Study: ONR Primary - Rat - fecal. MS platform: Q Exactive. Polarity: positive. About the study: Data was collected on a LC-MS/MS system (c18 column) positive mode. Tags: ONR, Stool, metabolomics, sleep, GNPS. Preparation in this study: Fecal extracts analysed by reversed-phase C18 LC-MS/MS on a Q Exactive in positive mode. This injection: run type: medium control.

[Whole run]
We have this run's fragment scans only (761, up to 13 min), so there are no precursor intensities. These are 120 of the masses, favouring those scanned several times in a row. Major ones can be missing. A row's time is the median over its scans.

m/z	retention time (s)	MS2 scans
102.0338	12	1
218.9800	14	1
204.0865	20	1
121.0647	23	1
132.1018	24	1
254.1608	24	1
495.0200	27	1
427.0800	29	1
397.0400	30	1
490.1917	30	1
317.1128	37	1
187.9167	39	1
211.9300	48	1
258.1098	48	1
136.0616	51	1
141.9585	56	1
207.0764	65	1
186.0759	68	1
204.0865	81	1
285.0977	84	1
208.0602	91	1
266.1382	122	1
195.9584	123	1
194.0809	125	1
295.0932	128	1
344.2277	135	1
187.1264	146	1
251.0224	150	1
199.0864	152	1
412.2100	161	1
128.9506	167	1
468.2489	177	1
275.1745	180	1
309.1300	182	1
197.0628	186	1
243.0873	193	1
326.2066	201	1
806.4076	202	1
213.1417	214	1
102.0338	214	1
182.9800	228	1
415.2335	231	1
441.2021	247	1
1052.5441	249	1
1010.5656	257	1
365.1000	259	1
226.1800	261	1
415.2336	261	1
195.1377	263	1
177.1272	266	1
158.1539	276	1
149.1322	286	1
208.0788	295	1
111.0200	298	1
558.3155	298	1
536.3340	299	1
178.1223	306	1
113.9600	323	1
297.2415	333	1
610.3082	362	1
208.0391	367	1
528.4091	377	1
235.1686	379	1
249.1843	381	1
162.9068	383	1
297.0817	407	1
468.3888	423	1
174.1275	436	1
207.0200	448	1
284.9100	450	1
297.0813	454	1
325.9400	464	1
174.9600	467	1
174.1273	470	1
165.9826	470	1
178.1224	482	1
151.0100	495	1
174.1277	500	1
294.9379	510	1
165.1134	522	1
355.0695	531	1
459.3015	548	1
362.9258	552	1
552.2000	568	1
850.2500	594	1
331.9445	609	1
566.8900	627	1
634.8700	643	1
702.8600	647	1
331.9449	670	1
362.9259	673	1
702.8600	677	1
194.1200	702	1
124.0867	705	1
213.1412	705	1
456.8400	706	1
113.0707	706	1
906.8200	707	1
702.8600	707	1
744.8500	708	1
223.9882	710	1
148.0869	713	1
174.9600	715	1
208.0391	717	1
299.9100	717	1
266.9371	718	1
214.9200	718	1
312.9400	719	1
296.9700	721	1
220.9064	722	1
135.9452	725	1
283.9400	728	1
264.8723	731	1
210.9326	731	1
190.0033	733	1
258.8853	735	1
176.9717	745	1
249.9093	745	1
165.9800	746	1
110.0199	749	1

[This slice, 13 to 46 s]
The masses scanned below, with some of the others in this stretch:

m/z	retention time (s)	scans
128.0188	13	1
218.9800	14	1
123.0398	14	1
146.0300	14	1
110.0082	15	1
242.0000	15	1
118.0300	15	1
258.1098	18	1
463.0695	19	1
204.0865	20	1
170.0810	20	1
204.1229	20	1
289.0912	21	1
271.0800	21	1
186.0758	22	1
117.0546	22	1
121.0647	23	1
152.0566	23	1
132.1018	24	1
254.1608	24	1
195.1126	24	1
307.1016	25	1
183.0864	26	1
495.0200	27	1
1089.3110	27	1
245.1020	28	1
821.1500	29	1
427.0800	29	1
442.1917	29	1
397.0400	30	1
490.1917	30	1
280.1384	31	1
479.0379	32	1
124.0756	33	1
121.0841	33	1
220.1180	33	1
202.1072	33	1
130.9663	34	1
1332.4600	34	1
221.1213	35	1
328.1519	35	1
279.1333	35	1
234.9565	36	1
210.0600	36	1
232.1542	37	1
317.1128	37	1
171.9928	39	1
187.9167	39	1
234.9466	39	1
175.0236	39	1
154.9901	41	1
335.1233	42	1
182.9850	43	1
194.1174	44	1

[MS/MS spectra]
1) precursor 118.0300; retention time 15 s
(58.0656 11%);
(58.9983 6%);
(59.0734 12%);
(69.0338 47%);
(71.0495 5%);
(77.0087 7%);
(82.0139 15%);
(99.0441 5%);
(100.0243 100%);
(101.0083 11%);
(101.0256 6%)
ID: Formula: undetermined. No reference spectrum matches.

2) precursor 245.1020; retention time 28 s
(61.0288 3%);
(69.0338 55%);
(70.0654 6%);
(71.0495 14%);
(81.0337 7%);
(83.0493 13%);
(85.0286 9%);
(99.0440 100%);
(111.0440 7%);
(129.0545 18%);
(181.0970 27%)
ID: Ion formula probably C11H17O6+. Confidence 0.57.
Possible structures for C11H16O6 [M+H]+ (probability): C=C(O)CCC(=O)OC1COC2C(O)COC12, p=0.18; something else, p=0.82
Annotated peaks: 129.0545 C6H9O3+ loss of C5H8O3; 111.0440 C6H7O2+ loss of C5H10O4; 99.0440 C5H7O2+ loss of C6H10O4; 85.0286 C4H5O2+ loss of C7H12O4; 83.0493 C5H7O+ loss of C6H10O5; 81.0337 C5H5O+ loss of C6H12O5; 71.0495 C4H7O+ loss of C7H10O5; 69.0338 C4H5O+ loss of C7H12O5

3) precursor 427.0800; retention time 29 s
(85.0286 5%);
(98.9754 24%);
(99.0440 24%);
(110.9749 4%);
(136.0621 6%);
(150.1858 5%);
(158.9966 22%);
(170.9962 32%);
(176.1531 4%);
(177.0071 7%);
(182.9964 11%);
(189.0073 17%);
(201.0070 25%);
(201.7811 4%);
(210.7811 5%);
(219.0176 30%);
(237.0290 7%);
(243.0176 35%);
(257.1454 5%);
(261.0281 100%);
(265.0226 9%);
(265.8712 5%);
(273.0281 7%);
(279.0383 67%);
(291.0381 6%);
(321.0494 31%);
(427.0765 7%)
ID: Fragments with one fitting formula: 136.0621 C5H6N5+, 99.0440 C5H7O2+, 85.0286 C4H5O2+. Formula: undetermined. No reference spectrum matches.

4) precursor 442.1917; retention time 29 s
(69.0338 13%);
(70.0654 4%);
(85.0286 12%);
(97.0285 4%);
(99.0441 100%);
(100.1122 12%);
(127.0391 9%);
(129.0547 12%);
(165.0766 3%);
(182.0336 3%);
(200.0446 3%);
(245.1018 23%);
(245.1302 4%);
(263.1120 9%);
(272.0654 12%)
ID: Fragments with one fitting formula: 129.0547 C6H9O3+, 127.0391 C6H7O3+, 100.1122 C6H14N+, 99.0441 C5H7O2+, 85.0286 C4H5O2+, 69.0338 C4H5O+. Formula: undetermined. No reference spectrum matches.

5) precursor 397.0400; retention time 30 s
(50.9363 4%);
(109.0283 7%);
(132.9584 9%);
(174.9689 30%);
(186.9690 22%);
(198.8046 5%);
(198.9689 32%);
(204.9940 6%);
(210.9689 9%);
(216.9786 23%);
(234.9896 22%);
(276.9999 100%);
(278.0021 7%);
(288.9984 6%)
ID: Likely inorganic or metal-containing ion. Confidence 0.80.

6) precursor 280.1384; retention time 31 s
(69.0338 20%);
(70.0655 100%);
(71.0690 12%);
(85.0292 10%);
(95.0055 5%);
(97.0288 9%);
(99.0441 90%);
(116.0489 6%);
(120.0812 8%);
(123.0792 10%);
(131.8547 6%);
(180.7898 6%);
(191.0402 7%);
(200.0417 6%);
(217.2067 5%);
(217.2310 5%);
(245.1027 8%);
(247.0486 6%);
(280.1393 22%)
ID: Formula candidates: C11H22NO7+, score 0.67. Assuming C11H22NO7+: assigned product ions: 245.1027 C11H17O6+, 99.0441 C5H7O2+, 97.0288 C5H5O2+, 85.0292 C4H5O2+, 69.0338 C4H5O+. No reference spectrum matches.

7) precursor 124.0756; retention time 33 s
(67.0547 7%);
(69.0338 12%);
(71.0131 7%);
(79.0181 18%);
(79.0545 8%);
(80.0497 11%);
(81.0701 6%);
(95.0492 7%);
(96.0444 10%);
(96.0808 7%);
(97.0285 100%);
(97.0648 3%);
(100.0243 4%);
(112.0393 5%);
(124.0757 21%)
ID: Ion formula C7H10NO+; adduct and structure open. May be an in-source fragment.

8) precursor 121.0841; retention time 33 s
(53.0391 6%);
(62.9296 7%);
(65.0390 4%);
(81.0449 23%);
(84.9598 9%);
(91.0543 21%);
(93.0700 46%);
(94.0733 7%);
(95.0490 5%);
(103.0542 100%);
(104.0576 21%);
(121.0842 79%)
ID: Ion formula C8H10N+; adduct and structure open. The selected precursor is its M+1 isotope peak. Confidence 0.98.

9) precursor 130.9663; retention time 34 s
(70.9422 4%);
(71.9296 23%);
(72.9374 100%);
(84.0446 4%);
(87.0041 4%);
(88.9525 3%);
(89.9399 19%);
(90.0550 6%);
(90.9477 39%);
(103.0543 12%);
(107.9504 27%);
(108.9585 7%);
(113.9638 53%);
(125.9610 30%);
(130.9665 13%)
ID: Likely inorganic or metal-containing ion. Confidence 0.80.

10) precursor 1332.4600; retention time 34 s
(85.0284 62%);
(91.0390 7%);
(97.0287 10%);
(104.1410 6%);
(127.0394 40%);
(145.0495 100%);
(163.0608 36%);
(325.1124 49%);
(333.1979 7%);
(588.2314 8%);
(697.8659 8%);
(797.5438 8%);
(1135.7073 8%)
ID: Fragments with one fitting formula: 145.0495 C6H9O4+, 127.0394 C6H7O3+, 97.0287 C5H5O2+, 91.0390 C3H7O3+, 85.0284 C4H5O2+. Formula: undetermined. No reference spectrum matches.

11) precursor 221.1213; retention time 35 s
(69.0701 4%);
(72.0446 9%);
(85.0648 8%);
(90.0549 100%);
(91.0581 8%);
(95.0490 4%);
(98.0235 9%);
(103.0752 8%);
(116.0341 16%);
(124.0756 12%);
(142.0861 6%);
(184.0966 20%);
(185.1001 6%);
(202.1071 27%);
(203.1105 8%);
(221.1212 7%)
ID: [M+H]+ of C9H17NO5, probably pantothenic acid, CC(C)(CO)C(O)C(=O)NCCC(=O)O. The selected precursor is its M+1 isotope peak. Confidence 0.81.

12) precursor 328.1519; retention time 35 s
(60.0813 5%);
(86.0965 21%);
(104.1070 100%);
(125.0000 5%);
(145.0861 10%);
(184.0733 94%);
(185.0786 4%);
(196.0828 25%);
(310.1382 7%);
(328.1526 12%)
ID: A weak lead: LPC 4:0, C12H26NO7P, [M+H]+. Confidence 0.62.
Annotated peaks: 328.1526 C12H27NO7P+ (precursor); 184.0733 C5H15NO4P+ loss of C7H12O3; 145.0861 C7H13O3+ loss of C5H14NO4P; 125.0000 C2H6O4P+; 104.1070 C5H14NO+; 86.0965 C5H12N+; 60.0813 C3H10N+

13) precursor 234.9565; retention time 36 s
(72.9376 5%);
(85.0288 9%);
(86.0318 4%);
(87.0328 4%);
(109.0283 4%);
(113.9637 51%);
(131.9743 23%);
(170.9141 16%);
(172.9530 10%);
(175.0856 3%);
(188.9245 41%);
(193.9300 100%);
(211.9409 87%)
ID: Likely inorganic or metal-containing ion. Confidence 0.80.

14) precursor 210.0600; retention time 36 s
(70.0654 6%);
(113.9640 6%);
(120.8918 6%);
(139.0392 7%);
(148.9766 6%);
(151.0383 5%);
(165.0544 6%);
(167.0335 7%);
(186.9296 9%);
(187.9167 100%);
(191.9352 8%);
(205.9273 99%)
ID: Fragments with one fitting formula: 70.0654 C4H8N+. Formula: undetermined. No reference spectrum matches.

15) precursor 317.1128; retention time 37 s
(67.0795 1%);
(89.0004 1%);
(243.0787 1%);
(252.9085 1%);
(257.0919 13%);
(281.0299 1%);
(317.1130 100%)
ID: Mass differences fit C2H4O2 to 257.0919. Formula candidates: C16H17N2O5+, score 0.25. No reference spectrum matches.

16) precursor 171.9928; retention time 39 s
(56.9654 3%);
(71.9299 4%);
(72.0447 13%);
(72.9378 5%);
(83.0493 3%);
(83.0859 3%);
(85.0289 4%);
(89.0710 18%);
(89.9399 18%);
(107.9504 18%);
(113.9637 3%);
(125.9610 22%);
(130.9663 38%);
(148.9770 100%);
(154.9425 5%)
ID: Likely inorganic or metal-containing ion. Confidence 0.80.

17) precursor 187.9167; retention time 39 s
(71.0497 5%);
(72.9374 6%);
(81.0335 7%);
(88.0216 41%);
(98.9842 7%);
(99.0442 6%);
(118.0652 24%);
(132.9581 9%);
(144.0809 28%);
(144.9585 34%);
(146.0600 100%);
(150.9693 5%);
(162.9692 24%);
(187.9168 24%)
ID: Formula: undetermined. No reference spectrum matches.

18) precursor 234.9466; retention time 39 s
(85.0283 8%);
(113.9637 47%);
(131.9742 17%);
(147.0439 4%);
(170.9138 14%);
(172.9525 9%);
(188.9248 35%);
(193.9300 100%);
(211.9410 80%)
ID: Likely inorganic or metal-containing ion. Confidence 0.80.

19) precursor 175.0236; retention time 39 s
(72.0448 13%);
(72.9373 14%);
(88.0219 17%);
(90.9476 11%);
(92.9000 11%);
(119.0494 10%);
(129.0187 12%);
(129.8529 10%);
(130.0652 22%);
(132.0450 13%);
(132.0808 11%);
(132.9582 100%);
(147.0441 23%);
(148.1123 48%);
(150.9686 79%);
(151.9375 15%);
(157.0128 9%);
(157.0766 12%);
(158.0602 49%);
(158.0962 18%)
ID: Ion formula probably C6H7O6+.

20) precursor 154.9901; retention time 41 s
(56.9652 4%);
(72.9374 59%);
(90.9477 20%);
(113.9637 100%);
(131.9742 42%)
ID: Likely inorganic or metal-containing ion. Confidence 0.80.

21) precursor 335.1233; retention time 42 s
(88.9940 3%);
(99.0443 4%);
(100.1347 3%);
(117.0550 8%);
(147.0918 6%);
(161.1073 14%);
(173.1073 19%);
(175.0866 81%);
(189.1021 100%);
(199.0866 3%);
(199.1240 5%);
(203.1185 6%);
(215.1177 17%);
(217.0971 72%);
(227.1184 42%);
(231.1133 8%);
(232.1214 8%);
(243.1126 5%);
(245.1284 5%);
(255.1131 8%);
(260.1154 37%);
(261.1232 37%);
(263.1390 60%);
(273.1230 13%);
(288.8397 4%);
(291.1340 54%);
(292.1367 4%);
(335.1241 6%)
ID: Ion formula probably C16H19N2O6+. Confidence 0.83.
Annotated peaks: 335.1241 C16H19N2O6+ (precursor); 291.1340 C15H19N2O4+ loss of CO2; 273.1230 C15H17N2O3+ loss of CH2O3; 263.1390 C14H19N2O3+ loss of C2O3; 261.1232 C14H17N2O3+ loss of C2H2O3; 260.1154 C14H16N2O3+•; 255.1131 C15H15N2O2+ loss of CH4O4; 245.1284 C14H17N2O2+ loss of C2H2O4; 243.1126 C14H15N2O2+ loss of C2H4O4; 231.1133 C13H15N2O2+ loss of C3H4O4; 227.1184 C14H15N2O+ loss of C2H4O5; 217.0971 C12H13N2O2+ loss of C4H6O4; 215.1177 C13H15N2O+ loss of C3H4O5; 203.1185 C12H15N2O+ loss of C4H4O5; 189.1021 C11H13N2O+ loss of C5H6O5; 175.0866 C10H11N2O+ loss of C6H8O5; 173.1073 C11H13N2+ loss of C5H6O6; 161.1073 C10H13N2+ loss of C6H6O6; 147.0918 C9H11N2+ loss of C7H8O6; 117.0550 C5H9O3+; 99.0443 C5H7O2+

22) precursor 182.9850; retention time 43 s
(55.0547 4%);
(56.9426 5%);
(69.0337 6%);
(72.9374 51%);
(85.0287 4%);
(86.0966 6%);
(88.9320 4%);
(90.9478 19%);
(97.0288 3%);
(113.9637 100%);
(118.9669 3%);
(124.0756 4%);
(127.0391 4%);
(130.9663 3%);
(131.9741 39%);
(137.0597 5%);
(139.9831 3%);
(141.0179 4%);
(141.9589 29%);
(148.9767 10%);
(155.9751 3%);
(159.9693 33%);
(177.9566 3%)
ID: Likely inorganic or metal-containing ion. Confidence 0.80.

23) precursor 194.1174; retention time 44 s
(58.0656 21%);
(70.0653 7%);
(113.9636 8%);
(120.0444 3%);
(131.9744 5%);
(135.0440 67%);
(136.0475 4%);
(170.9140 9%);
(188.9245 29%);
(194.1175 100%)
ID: [M]+ of C11H16NO2; best candidate, uncertain: (4-carboxyphenyl)methyl-trimethylazanium, C[N+](C)(C)Cc1ccc(C(=O)O)cc1. Confidence 0.66.
Possible structures for C11H16NO2 [M]+ (probability): (4-carboxyphenyl)methyl-trimethylazanium, C[N+](C)(C)Cc1ccc(C(=O)O)cc1, p=0.66; (3-carboxyphenyl)methyl-trimethylazanium, C[N+](C)(C)Cc1cccc(C(=O)O)c1, p=0.03; something else, p=0.31
Annotated peaks: 194.1175 C11H16NO2+ (precursor); 135.0440 C8H7O2+ loss of C3H9N; 120.0444 C7H6NO+ loss of C4H10O; 70.0653 C4H8N+ loss of C7H8O2; 58.0656 C3H8N+ loss of C8H8O2

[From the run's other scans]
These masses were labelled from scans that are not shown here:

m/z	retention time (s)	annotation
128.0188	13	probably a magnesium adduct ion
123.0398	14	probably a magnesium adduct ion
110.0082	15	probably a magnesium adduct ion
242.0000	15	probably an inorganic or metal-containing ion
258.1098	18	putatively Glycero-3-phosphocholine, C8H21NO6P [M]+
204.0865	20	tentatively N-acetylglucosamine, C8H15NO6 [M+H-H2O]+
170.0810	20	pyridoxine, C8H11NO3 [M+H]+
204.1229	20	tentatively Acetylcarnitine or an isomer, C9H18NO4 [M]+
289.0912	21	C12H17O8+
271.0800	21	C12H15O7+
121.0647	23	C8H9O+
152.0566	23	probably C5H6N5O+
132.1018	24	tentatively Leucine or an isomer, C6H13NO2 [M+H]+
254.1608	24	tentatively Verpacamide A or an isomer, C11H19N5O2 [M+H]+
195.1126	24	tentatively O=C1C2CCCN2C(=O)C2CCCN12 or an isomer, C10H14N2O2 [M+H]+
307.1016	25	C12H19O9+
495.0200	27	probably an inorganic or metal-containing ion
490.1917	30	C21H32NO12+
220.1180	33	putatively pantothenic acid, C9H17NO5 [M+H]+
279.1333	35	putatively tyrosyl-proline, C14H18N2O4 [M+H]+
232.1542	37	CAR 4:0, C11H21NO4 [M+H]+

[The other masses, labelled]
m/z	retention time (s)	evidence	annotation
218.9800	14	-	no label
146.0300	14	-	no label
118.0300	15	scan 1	no label
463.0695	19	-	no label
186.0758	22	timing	probably [M+H-2H2O]+ of the molecule that gives 204.0865 (tentatively N-acetylglucosamine)
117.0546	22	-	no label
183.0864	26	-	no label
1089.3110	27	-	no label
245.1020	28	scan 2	tentatively C11H17O6+
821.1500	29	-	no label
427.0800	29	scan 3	no label
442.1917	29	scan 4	no label
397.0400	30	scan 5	probably an inorganic or metal-containing ion
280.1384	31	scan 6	no label
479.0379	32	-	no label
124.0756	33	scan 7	probably C7H10NO+
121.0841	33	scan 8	perhaps an isotope peak of C8H10N+
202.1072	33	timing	probably [M+H-H2O]+ of the molecule that gives 220.1180 (putatively pantothenic acid)
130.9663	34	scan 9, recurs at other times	probably an inorganic or metal-containing ion (perhaps background, or a peak's tail)
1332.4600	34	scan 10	no label
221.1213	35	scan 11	perhaps an isotope peak of C9H18NO5+
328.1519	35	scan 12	tentatively LPC 4:0, C12H26NO7P [M+H]+
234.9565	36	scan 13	probably an inorganic or metal-containing ion
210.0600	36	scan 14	no label
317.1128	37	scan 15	no label
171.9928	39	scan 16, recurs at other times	probably an inorganic or metal-containing ion (perhaps background, or a peak's tail)
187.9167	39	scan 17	no label
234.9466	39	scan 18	probably an inorganic or metal-containing ion
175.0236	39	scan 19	tentatively C6H7O6+
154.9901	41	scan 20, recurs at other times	probably an inorganic or metal-containing ion (perhaps background, or a peak's tail)
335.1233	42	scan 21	tentatively C16H19N2O6+
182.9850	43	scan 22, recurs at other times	probably an inorganic or metal-containing ion (perhaps background, or a peak's tail)
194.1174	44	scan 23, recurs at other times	tentatively (4-carboxyphenyl)methyl-trimethylazanium, C11H16NO2 [M]+, usually a lab contaminant (perhaps background, or a peak's tail)

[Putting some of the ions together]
- At 20 s, 2 masses probably come from one molecule, tentatively N-acetylglucosamine (C8H15NO6): 204.0865 [M+H-H2O]+ and 186.0758 [M+H-2H2O]+.
- At 33 s, 2 masses probably come from one molecule, putatively pantothenic acid (C9H17NO5): 220.1180 [M+H]+ and 202.1072 [M+H-H2O]+.